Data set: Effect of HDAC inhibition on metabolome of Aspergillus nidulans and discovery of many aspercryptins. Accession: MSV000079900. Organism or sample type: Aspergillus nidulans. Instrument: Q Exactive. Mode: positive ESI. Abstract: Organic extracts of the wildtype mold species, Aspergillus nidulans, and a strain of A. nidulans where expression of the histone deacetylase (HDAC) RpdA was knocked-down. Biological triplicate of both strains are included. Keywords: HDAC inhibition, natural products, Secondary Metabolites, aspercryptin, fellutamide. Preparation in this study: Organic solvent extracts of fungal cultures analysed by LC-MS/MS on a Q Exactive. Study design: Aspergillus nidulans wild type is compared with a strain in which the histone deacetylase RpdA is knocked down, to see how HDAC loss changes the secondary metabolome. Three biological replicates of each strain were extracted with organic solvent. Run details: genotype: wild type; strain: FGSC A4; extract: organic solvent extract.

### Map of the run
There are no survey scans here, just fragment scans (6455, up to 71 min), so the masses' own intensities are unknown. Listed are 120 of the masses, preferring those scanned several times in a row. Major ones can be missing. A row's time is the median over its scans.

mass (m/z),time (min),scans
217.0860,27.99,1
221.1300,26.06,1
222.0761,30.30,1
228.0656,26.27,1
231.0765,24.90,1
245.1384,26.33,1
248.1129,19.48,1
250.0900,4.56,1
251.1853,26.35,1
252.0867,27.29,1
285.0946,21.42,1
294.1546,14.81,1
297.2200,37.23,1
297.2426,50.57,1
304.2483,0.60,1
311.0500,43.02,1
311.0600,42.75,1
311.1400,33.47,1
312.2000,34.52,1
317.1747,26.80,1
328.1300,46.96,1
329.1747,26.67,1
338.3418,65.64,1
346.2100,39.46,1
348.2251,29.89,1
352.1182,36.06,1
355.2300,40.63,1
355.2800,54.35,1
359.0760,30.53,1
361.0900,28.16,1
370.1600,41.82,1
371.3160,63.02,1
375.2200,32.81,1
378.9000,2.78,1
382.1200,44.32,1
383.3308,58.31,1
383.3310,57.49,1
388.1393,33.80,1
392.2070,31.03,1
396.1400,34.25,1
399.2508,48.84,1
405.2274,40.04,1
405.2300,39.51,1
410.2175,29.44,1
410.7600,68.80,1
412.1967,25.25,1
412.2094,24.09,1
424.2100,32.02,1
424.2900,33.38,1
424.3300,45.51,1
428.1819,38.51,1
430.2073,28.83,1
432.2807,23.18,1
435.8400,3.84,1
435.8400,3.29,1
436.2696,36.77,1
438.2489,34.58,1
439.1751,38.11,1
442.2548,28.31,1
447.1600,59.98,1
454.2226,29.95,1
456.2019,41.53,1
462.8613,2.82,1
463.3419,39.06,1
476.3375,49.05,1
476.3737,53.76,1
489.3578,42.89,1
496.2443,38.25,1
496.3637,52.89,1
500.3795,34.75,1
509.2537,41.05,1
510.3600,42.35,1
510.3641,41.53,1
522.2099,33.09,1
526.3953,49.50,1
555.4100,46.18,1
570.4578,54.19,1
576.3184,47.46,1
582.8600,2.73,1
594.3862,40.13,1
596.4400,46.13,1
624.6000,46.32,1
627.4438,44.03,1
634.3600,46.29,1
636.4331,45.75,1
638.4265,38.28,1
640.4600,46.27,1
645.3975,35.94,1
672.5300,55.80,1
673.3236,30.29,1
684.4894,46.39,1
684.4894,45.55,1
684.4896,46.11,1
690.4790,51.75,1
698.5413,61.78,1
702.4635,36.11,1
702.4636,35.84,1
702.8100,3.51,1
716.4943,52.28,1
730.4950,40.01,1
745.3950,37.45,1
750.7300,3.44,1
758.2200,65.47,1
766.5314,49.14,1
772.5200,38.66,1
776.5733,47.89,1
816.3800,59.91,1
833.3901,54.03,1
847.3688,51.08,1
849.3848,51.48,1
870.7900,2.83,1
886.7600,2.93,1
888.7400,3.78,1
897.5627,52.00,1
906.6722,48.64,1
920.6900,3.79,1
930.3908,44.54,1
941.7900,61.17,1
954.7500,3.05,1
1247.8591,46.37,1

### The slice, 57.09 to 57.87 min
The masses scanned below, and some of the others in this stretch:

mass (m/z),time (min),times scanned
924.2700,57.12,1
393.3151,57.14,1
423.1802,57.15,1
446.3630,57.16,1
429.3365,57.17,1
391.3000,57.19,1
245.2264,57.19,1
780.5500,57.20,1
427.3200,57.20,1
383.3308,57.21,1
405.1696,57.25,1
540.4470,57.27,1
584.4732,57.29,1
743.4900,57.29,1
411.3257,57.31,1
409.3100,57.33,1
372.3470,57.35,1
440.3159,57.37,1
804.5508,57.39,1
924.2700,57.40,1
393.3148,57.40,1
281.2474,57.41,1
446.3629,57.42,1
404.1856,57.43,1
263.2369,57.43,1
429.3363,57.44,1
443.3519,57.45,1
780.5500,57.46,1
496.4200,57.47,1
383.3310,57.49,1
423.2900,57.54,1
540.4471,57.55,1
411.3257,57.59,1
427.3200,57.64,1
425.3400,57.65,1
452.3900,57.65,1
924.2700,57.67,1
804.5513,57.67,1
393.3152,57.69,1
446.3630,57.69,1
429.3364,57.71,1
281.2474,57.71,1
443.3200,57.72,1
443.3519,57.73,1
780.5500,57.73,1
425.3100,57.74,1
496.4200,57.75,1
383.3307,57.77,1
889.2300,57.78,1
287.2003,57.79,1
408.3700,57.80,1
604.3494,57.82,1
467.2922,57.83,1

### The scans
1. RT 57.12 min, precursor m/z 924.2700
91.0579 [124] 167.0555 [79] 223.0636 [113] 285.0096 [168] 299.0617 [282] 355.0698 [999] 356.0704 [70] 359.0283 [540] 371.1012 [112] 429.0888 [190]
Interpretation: Likely siloxane background ion. Estimated probability 0.95.

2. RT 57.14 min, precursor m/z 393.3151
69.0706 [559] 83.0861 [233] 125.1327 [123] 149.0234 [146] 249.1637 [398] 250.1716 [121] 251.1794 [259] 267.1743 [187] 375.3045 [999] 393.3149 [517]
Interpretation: Ion formula C28H41O+; adduct and structure open. Estimated probability 0.97.
Peak formulas, by exact mass: 393.3149 C28H41O+ precursor; 375.3045 C28H39+ (loss of H2O); 267.1743 C19H23O+; 251.1794 C19H23+; 250.1716 C19H22+•; 249.1637 C19H21+; 125.1327 C9H17+; 83.0861 C6H11+; 69.0706 C5H9+

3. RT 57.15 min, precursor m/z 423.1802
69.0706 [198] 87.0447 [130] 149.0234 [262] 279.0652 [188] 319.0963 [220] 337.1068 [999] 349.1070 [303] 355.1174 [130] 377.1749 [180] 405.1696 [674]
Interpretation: Ion formula C25H27O6+; adduct and structure open. Estimated probability 1.00.
Peak formulas, by exact mass: 405.1696 C25H25O5+ (loss of H2O); 377.1749 C24H25O4+ (loss of CH2O2); 355.1174 C20H19O6+ (loss of C5H8); 349.1070 C21H17O5+ (loss of C4H10O); 337.1068 C20H17O5+ (loss of C5H10O); 319.0963 C20H15O4+; 279.0652 C17H11O4+; 149.0234 C8H5O3+; 87.0447 C4H7O2+; 69.0706 C5H9+

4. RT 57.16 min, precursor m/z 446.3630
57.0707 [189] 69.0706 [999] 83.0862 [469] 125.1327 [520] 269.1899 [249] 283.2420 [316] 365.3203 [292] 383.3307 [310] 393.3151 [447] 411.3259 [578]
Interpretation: C28H48NO3+; most likely C28H44O3 as [M+NH4]+. No structure assigned. Estimated probability 0.94.
Peak formulas, by exact mass: 411.3259 C28H43O2+ (loss of H2O + NH3); 393.3151 C28H41O+ (loss of 2 H2O + NH3); 383.3307 C27H43O+ (loss of CH5NO2); 365.3203 C27H41+; 283.2420 C21H31+; 125.1327 C9H17+; 83.0862 C6H11+; 69.0706 C5H9+; 57.0707 C4H9+

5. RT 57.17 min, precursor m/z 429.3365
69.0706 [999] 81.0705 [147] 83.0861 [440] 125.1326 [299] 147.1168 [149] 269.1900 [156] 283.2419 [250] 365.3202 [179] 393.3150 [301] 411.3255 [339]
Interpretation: Ion formula C28H45O3+; adduct and structure open. Estimated probability 1.00.
Candidates for C28H44O3 [M+H]+, with the chance of each: 0.06 Ergosterol peroxide, CC(C)C(C)C=CC(C)C1CCC2C1(C)CCC1C23C=CC2(CC(O)CCC12C)OO3; 0.05 3beta,5alpha-dihydroxyergosta-7,22-dien-6-one, CC(C)C(C)C=CC(C)C1CCC2C3=CC(=O)C4(O)CC(O)CCC4(C)C3CCC21C; 0.89 other
Peak formulas, by exact mass: 411.3255 C28H43O2+ (loss of H2O); 393.3150 C28H41O+ (loss of 2 H2O); 365.3202 C27H41+ (loss of CH2O2 + H2O); 283.2419 C21H31+; 269.1900 C19H25O+; 147.1168 C11H15+; 125.1326 C9H17+; 83.0861 C6H11+; 81.0705 C6H9+; 69.0706 C5H9+

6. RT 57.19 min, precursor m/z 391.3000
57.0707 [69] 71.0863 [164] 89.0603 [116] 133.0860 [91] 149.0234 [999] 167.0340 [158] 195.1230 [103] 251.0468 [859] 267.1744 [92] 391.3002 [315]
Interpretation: Low-mass fragments fit 89.0603 C4H9O2+, 71.0863 C5H11+, 57.0707 C4H9+.

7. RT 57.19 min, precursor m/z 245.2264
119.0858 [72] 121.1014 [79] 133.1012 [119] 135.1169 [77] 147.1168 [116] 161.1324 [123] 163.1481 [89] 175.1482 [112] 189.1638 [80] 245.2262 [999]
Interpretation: Ion formula C18H29+; adduct and structure open. Estimated probability 1.00.
Peak formulas, by exact mass: 245.2262 C18H29+ precursor; 189.1638 C14H21+ (loss of C4H8); 175.1482 C13H19+ (loss of C5H10); 163.1481 C12H19+ (loss of C6H10); 161.1324 C12H17+ (loss of C6H12); 147.1168 C11H15+ (loss of C7H14); 135.1169 C10H15+; 133.1012 C10H13+; 121.1014 C9H13+; 119.0858 C9H11+

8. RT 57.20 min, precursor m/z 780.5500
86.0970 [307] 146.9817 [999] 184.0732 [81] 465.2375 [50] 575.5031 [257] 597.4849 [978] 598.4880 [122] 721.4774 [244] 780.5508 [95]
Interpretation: C42H80NNaO8P+; most likely C42H80NO8P as [M+Na]+. No structure assigned. Estimated probability 0.98. Class: Glycerophospholipids.
Peak formulas, by exact mass: 780.5508 C42H80NNaO8P+ precursor; 721.4774 C39H71NaO8P+ (loss of C3H9N); 465.2375 C23H39NaO6P+; 146.9817 C2H5NaO4P+; 86.0970 C5H12N+

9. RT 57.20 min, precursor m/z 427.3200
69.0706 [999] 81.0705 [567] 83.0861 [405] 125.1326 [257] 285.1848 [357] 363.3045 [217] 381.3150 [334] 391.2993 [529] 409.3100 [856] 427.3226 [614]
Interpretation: Ion formula C28H43O3+; adduct and structure open. Estimated probability 1.00.
Peak formulas, by exact mass: 427.3226 C28H43O3+ precursor; 409.3100 C28H41O2+ (loss of H2O); 391.2993 C28H39O+ (loss of 2 H2O); 381.3150 C27H41O+ (loss of CH2O2); 363.3045 C27H39+ (loss of CH2O2 + H2O); 285.1848 C19H25O2+; 125.1326 C9H17+; 83.0861 C6H11+; 81.0705 C6H9+; 69.0706 C5H9+

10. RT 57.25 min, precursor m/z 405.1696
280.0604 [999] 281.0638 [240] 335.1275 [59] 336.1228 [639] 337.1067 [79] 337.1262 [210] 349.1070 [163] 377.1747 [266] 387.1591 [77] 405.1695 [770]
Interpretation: Tentative composition C25H25O5+. Some main peaks are unassigned, so the spectrum may be mixed.

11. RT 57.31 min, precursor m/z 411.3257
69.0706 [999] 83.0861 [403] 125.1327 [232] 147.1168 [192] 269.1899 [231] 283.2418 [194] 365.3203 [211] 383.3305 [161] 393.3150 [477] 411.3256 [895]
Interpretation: Ion formula C28H43O2+; adduct and structure open. Estimated probability 1.00.
Peak formulas, by exact mass: 411.3256 C28H43O2+ precursor; 393.3150 C28H41O+ (loss of H2O); 383.3305 C27H43O+ (loss of CO); 365.3203 C27H41+ (loss of CH2O2); 283.2418 C21H31+; 269.1899 C19H25O+; 147.1168 C11H15+; 125.1327 C9H17+; 83.0861 C6H11+; 69.0706 C5H9+

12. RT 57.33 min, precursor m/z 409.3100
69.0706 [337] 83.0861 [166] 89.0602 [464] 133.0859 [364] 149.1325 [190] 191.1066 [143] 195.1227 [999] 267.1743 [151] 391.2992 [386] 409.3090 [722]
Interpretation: Ion formula C28H41O2+; adduct and structure open. A better scan would help confirm this. Estimated probability 0.97.
Peak formulas, by exact mass: 409.3090 C28H41O2+ precursor; 391.2992 C28H39O+ (loss of H2O); 267.1743 C19H23O+; 191.1066 C12H15O2+; 149.1325 C11H17+; 83.0861 C6H11+; 69.0706 C5H9+

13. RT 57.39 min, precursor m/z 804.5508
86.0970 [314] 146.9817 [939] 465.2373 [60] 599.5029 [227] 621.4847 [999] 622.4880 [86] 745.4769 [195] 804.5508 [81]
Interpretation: C44H80NNaO8P+; most likely C44H80NO8P as [M+Na]+. No structure assigned. Estimated probability 0.93.
Peak formulas, by exact mass: 804.5508 C44H80NNaO8P+ precursor; 745.4769 C41H71NaO8P+ (loss of C3H9N); 146.9817 C2H5NaO4P+; 86.0970 C5H12N+

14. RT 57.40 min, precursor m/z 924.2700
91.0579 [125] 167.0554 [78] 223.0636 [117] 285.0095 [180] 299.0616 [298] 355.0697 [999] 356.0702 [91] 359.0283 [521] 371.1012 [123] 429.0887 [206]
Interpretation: Likely siloxane background ion. Estimated probability 0.95.

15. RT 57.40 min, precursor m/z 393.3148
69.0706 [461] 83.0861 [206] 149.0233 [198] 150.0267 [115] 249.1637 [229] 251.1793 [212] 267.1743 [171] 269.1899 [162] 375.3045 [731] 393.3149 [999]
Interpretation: Ion formula C28H41O+; adduct and structure open. Estimated probability 0.97.
Peak formulas, by exact mass: 393.3149 C28H41O+ precursor; 375.3045 C28H39+ (loss of H2O); 269.1899 C19H25O+; 267.1743 C19H23O+; 251.1793 C19H23+; 249.1637 C19H21+; 83.0861 C6H11+; 69.0706 C5H9+

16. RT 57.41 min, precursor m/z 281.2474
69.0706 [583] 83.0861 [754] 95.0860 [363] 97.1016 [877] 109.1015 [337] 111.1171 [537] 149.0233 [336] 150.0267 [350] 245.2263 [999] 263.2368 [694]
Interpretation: C18H33O2+; most likely C18H32O2 as [M+H]+. No structure assigned. Estimated probability 0.82.
Peak formulas, by exact mass: 263.2368 C18H31O+ (loss of H2O); 245.2263 C18H29+ (loss of 2 H2O); 111.1171 C8H15+; 109.1015 C8H13+; 97.1016 C7H13+; 95.0860 C7H11+; 83.0861 C6H11+; 69.0706 C5H9+

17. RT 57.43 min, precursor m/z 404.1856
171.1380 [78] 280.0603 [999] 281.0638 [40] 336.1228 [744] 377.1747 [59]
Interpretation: Tentative formulas, best first: C25H26NO4+, score 0.80; C17H30N3O6S+, score 0.18. Assuming C25H26NO4+: assigned ions: 377.1747 C24H25O4+, 336.1228 C20H18NO4+, 280.0603 C16H10NO4+. Neutral losses: C5H8 to 336.1228.

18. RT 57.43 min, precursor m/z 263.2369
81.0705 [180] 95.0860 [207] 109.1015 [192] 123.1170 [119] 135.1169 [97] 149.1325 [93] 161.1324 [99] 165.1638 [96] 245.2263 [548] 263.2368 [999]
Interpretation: Ion formula C18H31O+; adduct and structure open. Estimated probability 1.00.
Peak formulas, by exact mass: 263.2368 C18H31O+ precursor; 245.2263 C18H29+ (loss of H2O); 165.1638 C12H21+ (loss of C6H10O); 161.1324 C12H17+; 149.1325 C11H17+; 135.1169 C10H15+; 123.1170 C9H15+; 109.1015 C8H13+; 95.0860 C7H11+; 81.0705 C6H9+

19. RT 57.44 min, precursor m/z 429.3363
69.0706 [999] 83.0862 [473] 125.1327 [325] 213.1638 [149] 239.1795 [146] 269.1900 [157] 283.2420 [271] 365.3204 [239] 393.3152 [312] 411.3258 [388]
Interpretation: Ion formula C28H45O3+; adduct and structure open. Estimated probability 1.00.
Peak formulas, by exact mass: 411.3258 C28H43O2+ (loss of H2O); 393.3152 C28H41O+ (loss of 2 H2O); 365.3204 C27H41+ (loss of CH2O2 + H2O); 283.2420 C21H31+; 269.1900 C19H25O+; 239.1795 C18H23+; 213.1638 C16H21+; 125.1327 C9H17+; 83.0862 C6H11+; 69.0706 C5H9+

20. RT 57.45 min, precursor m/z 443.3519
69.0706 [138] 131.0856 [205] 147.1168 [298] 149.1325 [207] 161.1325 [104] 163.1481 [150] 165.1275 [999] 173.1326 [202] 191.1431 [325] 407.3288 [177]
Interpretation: Ion formula C29H47O3+; adduct and structure open. Estimated probability 1.00.
Peak formulas, by exact mass: 191.1431 C13H19O+; 173.1326 C13H17+; 165.1275 C11H17O+; 163.1481 C12H19+; 161.1325 C12H17+; 149.1325 C11H17+; 147.1168 C11H15+; 131.0856 C10H11+; 69.0706 C5H9+

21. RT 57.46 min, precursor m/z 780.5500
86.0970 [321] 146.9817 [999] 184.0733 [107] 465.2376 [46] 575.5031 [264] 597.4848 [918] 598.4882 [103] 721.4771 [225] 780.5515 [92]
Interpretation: C42H80NNaO8P+; most likely C42H80NO8P as [M+Na]+. No structure assigned. Estimated probability 0.98. Class: Glycerophospholipids.
Peak formulas, by exact mass: 780.5515 C42H80NNaO8P+ precursor; 721.4771 C39H71NaO8P+ (loss of C3H9N); 465.2376 C23H39NaO6P+; 146.9817 C2H5NaO4P+; 86.0970 C5H12N+

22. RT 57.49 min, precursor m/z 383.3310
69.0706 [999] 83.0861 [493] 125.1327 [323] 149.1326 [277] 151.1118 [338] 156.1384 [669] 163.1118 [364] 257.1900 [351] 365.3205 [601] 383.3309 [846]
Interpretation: Ion formula C27H43O+; adduct and structure open. Estimated probability 1.00.
Peak formulas, by exact mass: 383.3309 C27H43O+ precursor; 365.3205 C27H41+ (loss of H2O); 257.1900 C18H25O+; 163.1118 C11H15O+; 151.1118 C10H15O+; 149.1326 C11H17+; 125.1327 C9H17+; 83.0861 C6H11+; 69.0706 C5H9+

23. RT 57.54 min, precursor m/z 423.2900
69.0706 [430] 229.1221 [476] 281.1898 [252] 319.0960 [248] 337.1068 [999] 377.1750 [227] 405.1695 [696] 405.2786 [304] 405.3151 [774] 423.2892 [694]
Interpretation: Tentative composition C28H39O3+.

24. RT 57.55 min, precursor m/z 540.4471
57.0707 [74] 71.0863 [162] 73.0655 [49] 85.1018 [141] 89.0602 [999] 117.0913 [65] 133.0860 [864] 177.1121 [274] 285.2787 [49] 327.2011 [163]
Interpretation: [M+NH4]+ of C28H58O8; a weak lead is CCCCCCCCCCCCCCOCCOCCOCCOCCOCCOCCOCCO or something close to it. Estimated probability 0.57.
Peak formulas, by exact mass: 327.2011 C14H31O8+; 285.2787 C18H37O2+; 117.0913 C6H13O2+; 85.1018 C6H13+; 73.0655 C4H9O+; 71.0863 C5H11+; 57.0707 C4H9+

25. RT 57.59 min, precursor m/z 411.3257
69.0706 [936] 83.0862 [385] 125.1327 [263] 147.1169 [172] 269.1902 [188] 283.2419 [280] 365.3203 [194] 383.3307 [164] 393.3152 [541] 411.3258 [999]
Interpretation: Ion formula C28H43O2+; adduct and structure open. Estimated probability 0.99.
Peak formulas, by exact mass: 411.3258 C28H43O2+ precursor; 393.3152 C28H41O+ (loss of H2O); 383.3307 C27H43O+ (loss of CO); 365.3203 C27H41+ (loss of CH2O2); 283.2419 C21H31+; 269.1902 C19H25O+; 147.1169 C11H15+; 125.1327 C9H17+; 83.0862 C6H11+; 69.0706 C5H9+

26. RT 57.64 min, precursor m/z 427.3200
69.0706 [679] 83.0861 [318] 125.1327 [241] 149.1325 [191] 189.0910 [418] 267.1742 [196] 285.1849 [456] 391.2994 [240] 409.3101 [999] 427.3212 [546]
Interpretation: Ion formula C28H43O3+; adduct and structure open. Estimated probability 1.00. Class: Steroids and steroid derivatives.
Peak formulas, by exact mass: 427.3212 C28H43O3+ precursor; 409.3101 C28H41O2+ (loss of H2O); 391.2994 C28H39O+ (loss of 2 H2O); 285.1849 C19H25O2+; 267.1742 C19H23O+; 189.0910 C12H13O2+; 149.1325 C11H17+; 125.1327 C9H17+; 83.0861 C6H11+; 69.0706 C5H9+

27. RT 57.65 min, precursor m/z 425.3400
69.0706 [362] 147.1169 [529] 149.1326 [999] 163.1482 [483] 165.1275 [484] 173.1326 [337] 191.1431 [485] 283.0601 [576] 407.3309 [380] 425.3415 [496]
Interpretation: Tentative composition C29H45O2+. Estimated probability 0.79.
Peak formulas, by exact mass: 425.3415 C29H45O2+ precursor; 407.3309 C29H43O+ (loss of H2O); 191.1431 C13H19O+; 173.1326 C13H17+; 165.1275 C11H17O+; 163.1482 C12H19+; 149.1326 C11H17+; 147.1169 C11H15+; 69.0706 C5H9+

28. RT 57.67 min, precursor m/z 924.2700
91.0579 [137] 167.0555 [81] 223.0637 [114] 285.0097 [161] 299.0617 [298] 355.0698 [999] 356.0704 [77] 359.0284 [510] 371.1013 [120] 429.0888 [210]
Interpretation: Likely siloxane background ion. Estimated probability 0.95.

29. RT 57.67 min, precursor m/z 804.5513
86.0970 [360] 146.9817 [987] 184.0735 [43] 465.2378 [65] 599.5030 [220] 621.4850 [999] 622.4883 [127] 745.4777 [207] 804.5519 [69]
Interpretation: C44H80NNaO8P+; most likely C44H80NO8P as [M+Na]+. No structure assigned. Estimated probability 0.91.
Peak formulas, by exact mass: 804.5519 C44H80NNaO8P+ precursor; 745.4777 C41H71NaO8P+ (loss of C3H9N); 465.2378 C23H39NaO6P+; 146.9817 C2H5NaO4P+; 86.0970 C5H12N+

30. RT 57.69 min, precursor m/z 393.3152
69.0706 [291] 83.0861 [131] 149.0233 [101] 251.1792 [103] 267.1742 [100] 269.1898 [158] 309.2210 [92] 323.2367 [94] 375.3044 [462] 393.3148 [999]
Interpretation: Ion formula C28H41O+; adduct and structure open. Estimated probability 0.97.
Peak formulas, by exact mass: 393.3148 C28H41O+ precursor; 375.3044 C28H39+ (loss of H2O); 323.2367 C23H31O+ (loss of C5H10); 309.2210 C22H29O+ (loss of C6H12); 269.1898 C19H25O+; 267.1742 C19H23O+; 251.1792 C19H23+; 83.0861 C6H11+; 69.0706 C5H9+

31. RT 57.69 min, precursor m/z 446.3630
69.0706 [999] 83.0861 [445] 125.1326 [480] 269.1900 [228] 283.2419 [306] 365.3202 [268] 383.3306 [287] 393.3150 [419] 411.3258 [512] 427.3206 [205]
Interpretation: C28H48NO3+; most likely C28H44O3 as [M+NH4]+. No structure assigned. Estimated probability 0.93.
Peak formulas, by exact mass: 411.3258 C28H43O2+ (loss of H2O + NH3); 393.3150 C28H41O+ (loss of 2 H2O + NH3); 383.3306 C27H43O+ (loss of CH5NO2); 365.3202 C27H41+; 283.2419 C21H31+; 125.1326 C9H17+; 83.0861 C6H11+; 69.0706 C5H9+

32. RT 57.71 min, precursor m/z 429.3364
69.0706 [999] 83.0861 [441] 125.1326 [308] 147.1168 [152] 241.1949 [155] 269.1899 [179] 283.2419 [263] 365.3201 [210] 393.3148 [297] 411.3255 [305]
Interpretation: Ion formula C28H45O3+; adduct and structure open. Estimated probability 1.00.
Candidates for C28H44O3 [M+H]+, with the chance of each: 0.06 Ergosterol peroxide, CC(C)C(C)C=CC(C)C1CCC2C1(C)CCC1C23C=CC2(CC(O)CCC12C)OO3; 0.05 3beta,5alpha-dihydroxyergosta-7,22-dien-6-one, CC(C)C(C)C=CC(C)C1CCC2C3=CC(=O)C4(O)CC(O)CCC4(C)C3CCC21C; 0.89 other
Peak formulas, by exact mass: 411.3255 C28H43O2+ (loss of H2O); 393.3148 C28H41O+ (loss of 2 H2O); 365.3201 C27H41+ (loss of CH2O2 + H2O); 283.2419 C21H31+; 269.1899 C19H25O+; 241.1949 C18H25+; 147.1168 C11H15+; 125.1326 C9H17+; 83.0861 C6H11+; 69.0706 C5H9+

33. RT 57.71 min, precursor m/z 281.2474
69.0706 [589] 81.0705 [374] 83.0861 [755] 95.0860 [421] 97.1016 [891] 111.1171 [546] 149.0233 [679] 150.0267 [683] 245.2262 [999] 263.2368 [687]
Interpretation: C18H33O2+; most likely C18H32O2 as [M+H]+. No structure assigned. Estimated probability 0.81.
Peak formulas, by exact mass: 263.2368 C18H31O+ (loss of H2O); 245.2262 C18H29+ (loss of 2 H2O); 111.1171 C8H15+; 97.1016 C7H13+; 95.0860 C7H11+; 83.0861 C6H11+; 81.0705 C6H9+; 69.0706 C5H9+

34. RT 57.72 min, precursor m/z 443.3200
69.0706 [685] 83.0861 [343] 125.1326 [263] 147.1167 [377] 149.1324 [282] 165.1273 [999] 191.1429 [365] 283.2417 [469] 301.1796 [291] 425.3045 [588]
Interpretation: Low-mass fragments fit 149.1324 C11H17+, 147.1167 C11H15+, 125.1326 C9H17+, 83.0861 C6H11+, 69.0706 C5H9+.

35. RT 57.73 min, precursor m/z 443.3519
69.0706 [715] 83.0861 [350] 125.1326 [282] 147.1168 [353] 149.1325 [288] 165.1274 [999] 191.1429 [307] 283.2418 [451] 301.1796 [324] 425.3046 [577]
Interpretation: Tentative composition C29H47O3+. Another ion of the same compound would help confirm this. Estimated probability 0.72.
Peak formulas, by exact mass: 301.1796 C19H25O3+; 283.2418 C21H31+; 191.1429 C13H19O+; 165.1274 C11H17O+; 149.1325 C11H17+; 147.1168 C11H15+; 125.1326 C9H17+; 83.0861 C6H11+; 69.0706 C5H9+

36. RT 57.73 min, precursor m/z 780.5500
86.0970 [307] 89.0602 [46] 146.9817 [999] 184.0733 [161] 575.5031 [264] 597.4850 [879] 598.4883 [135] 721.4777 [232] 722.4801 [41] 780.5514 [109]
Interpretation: C42H80NNaO8P+; most likely C42H80NO8P as [M+Na]+. No structure assigned. Estimated probability 0.97. Class: Glycerophospholipids.
Peak formulas, by exact mass: 780.5514 C42H80NNaO8P+ precursor; 721.4777 C39H71NaO8P+ (loss of C3H9N); 146.9817 C2H5NaO4P+; 86.0970 C5H12N+

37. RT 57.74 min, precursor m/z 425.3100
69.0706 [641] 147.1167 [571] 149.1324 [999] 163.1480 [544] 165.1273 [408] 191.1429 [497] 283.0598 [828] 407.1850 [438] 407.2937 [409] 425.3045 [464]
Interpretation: Low-mass fragments fit 163.1480 C12H19+, 149.1324 C11H17+, 147.1167 C11H15+, 69.0706 C5H9+.

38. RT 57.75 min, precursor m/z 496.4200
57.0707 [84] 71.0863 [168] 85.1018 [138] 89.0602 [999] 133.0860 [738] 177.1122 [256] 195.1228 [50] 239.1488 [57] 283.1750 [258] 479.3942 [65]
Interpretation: [M+NH4]+ of C26H54O7; a weak lead is 3,6,9,12,15,18-Hexaoxadotriacontan-1-ol, CCCCCCCCCCCCCCOCCOCCOCCOCCOCCOCCO or something close to it. Estimated probability 0.57.
Peak formulas, by exact mass: 479.3942 C26H55O7+ (loss of NH3); 283.1750 C12H27O7+; 239.1488 C10H23O6+; 195.1228 C8H19O5+; 85.1018 C6H13+; 71.0863 C5H11+; 57.0707 C4H9+

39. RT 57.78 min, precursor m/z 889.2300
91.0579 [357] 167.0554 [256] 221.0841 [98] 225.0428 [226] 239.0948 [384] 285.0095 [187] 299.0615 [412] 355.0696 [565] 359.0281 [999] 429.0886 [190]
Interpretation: Likely siloxane background ion. Estimated probability 0.95.

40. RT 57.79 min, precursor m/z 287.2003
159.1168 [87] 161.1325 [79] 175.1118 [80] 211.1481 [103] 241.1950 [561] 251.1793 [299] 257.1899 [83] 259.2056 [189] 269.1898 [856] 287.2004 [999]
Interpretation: Ion formula C19H27O2+; adduct and structure open. Estimated probability 0.98. Class: Steroids and steroid derivatives.
Candidates for C19H26O2 [M+H]+, with the chance of each: 0.12 CC12CCC3C(CCC4C=CCCC43C=O)C1CCC2=O; 0.05 CC12CCC3C(CCC4CC=CCC43C)C1C1OC1C2=O; 0.83 other
Peak formulas, by exact mass: 287.2004 C19H27O2+ precursor; 269.1898 C19H25O+ (loss of H2O); 259.2056 C18H27O+ (loss of CO); 257.1899 C18H25O+ (loss of CH2O); 251.1793 C19H23+ (loss of 2 H2O); 241.1950 C18H25+ (loss of CH2O2); 211.1481 C16H19+ (loss of C3H8O2); 175.1118 C12H15O+; 161.1325 C12H17+; 159.1168 C12H15+

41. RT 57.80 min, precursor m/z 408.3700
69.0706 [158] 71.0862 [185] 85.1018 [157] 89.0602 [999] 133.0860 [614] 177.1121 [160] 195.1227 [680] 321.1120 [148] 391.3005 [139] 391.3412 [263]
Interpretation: [M+NH4]+ of C22H46O5; a weak lead is 2-[2-[2-(2-tetradecoxyethoxy)ethoxy]ethoxy]ethanol, CCCCCCCCCCCCCCOCCOCCOCCOCCO or something close to it. Estimated probability 0.65. Class: Organooxygen compounds.
Peak formulas, by exact mass: 391.3412 C22H47O5+ (loss of NH3); 195.1227 C8H19O5+; 85.1018 C6H13+; 71.0862 C5H11+; 69.0706 C5H9+

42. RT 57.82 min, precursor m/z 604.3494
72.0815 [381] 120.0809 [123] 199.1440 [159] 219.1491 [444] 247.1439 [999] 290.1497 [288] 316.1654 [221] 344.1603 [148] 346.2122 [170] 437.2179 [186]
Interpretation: [M+H]+ of C34H45N5O5; a weak lead is Nidulanin A, C=CC(C)(C)Nc1ccccc1C(=O)CC1NC(=O)C(C(C)C)NC(=O)C(C(C)C)NC(=O)C(Cc2ccccc2)NC1=O or something close to it. Estimated probability 0.51.
Candidates for C34H45N5O5 [M+H]+, with the chance of each: 0.39 Nidulanin A, C=CC(C)(C)Nc1ccccc1C(=O)CC1NC(=O)C(C(C)C)NC(=O)C(C(C)C)NC(=O)C(Cc2ccccc2)NC1=O; 0.16 C=CC(C)(C)Nc1ccccc1C(=O)CC1NC(=O)C(Cc2ccccc2)NC(=O)C(C(C)C)NC(=O)C(C(C)C)NC1=O; 0.45 other
Peak formulas, by exact mass: 437.2179 C24H29N4O4+; 346.2122 C19H28N3O3+; 344.1603 C18H22N3O4+; 316.1654 C17H22N3O3+; 290.1497 C15H20N3O3+; 247.1439 C14H19N2O2+; 219.1491 C13H19N2O+; 199.1440 C10H19N2O2+; 120.0809 C8H10N+; 72.0815 C4H10N+

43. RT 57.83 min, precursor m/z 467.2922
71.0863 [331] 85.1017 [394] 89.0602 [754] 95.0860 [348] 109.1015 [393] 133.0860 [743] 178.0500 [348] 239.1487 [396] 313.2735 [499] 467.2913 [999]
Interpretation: Low-mass fragments fit 109.1015 C8H13+, 95.0860 C7H11+, 89.0602 C4H9O2+, 85.1017 C6H13+, 71.0863 C5H11+. Often a marker: 89.0602 (polyethylene glycol unit); isomers are possible.

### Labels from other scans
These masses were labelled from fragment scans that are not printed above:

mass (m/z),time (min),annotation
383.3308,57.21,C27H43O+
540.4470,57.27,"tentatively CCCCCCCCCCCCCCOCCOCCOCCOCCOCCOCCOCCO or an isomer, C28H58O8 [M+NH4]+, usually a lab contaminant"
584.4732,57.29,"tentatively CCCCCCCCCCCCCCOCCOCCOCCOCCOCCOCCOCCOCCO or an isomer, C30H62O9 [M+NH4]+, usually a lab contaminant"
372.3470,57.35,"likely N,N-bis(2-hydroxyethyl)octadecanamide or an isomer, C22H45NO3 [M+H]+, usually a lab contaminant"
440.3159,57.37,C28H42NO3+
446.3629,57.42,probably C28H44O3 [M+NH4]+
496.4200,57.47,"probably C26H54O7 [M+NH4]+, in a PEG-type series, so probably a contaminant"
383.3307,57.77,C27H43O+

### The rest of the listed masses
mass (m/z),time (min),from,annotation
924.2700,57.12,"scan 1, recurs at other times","probably a siloxane background ion (perhaps background, or a peak's tail)"
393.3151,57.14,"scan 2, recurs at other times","C28H41O+ (perhaps background, or a peak's tail)"
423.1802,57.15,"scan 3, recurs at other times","C25H27O6+ (perhaps background, or a peak's tail)"
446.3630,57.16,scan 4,probably C28H44O3 [M+NH4]+
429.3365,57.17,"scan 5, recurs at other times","C28H45O3+ (perhaps background, or a peak's tail)"
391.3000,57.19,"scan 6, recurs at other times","unknown (perhaps background, or a peak's tail)"
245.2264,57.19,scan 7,C18H29+
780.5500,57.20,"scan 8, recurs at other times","probably C42H80NO8P [M+Na]+ (perhaps background, or a peak's tail)"
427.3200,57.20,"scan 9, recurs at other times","C28H43O3+ (perhaps background, or a peak's tail)"
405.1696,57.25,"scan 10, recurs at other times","tentatively C25H25O5+ (the spectrum may be mixed) (perhaps background, or a peak's tail)"
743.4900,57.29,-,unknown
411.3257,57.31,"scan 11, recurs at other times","C28H43O2+ (perhaps background, or a peak's tail)"
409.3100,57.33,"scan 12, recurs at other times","probably C28H41O2+ (perhaps background, or a peak's tail)"
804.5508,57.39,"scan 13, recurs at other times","probably C44H80NO8P [M+Na]+ (perhaps background, or a peak's tail)"
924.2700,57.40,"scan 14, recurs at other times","probably a siloxane background ion (perhaps background, or a peak's tail)"
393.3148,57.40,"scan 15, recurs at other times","C28H41O+ (perhaps background, or a peak's tail)"
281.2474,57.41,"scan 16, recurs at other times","probably C18H32O2 [M+H]+ (perhaps background, or a peak's tail)"
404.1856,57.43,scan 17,unknown
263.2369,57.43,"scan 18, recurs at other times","C18H31O+ (perhaps background, or a peak's tail)"
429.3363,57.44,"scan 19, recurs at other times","C28H45O3+ (perhaps background, or a peak's tail)"
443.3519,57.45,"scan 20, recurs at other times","C29H47O3+ (perhaps background, or a peak's tail)"
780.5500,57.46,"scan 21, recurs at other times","probably C42H80NO8P [M+Na]+ (perhaps background, or a peak's tail)"
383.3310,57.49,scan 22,C27H43O+
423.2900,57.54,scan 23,tentatively C28H39O3+
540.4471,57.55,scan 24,"tentatively CCCCCCCCCCCCCCOCCOCCOCCOCCOCCOCCOCCO or an isomer, C28H58O8 [M+NH4]+, usually a lab contaminant"
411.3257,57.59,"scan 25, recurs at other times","C28H43O2+ (perhaps background, or a peak's tail)"
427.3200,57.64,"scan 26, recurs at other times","C28H43O3+ (perhaps background, or a peak's tail)"
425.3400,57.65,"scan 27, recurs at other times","tentatively C29H45O2+ (perhaps background, or a peak's tail)"
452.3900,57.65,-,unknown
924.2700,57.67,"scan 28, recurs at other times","probably a siloxane background ion (perhaps background, or a peak's tail)"
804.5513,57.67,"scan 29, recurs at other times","probably C44H80NO8P [M+Na]+ (perhaps background, or a peak's tail)"
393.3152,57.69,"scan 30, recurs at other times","C28H41O+ (perhaps background, or a peak's tail)"
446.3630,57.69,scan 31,probably C28H44O3 [M+NH4]+
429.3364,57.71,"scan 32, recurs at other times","C28H45O3+ (perhaps background, or a peak's tail)"
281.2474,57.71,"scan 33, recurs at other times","probably C18H32O2 [M+H]+ (perhaps background, or a peak's tail)"
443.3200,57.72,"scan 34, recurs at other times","unknown (perhaps background, or a peak's tail)"
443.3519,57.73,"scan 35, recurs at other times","tentatively C29H47O3+ (perhaps background, or a peak's tail)"
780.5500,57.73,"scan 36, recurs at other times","probably C42H80NO8P [M+Na]+ (perhaps background, or a peak's tail)"
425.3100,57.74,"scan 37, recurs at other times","unknown (perhaps background, or a peak's tail)"
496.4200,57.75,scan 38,"tentatively 3,6,9,12,15,18-Hexaoxadotriacontan-1-ol or an isomer, C26H54O7 [M+NH4]+, usually a lab contaminant"
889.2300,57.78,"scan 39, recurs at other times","probably a siloxane background ion (perhaps background, or a peak's tail)"
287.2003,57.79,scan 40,C19H27O2+
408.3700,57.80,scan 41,"tentatively 2-[2-[2-(2-tetradecoxyethoxy)ethoxy]ethoxy]ethanol or an isomer, C22H46O5 [M+NH4]+, usually a lab contaminant"
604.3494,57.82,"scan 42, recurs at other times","tentatively Nidulanin A or an isomer, C34H45N5O5 [M+H]+ (perhaps background, or a peak's tail)"
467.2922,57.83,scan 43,unknown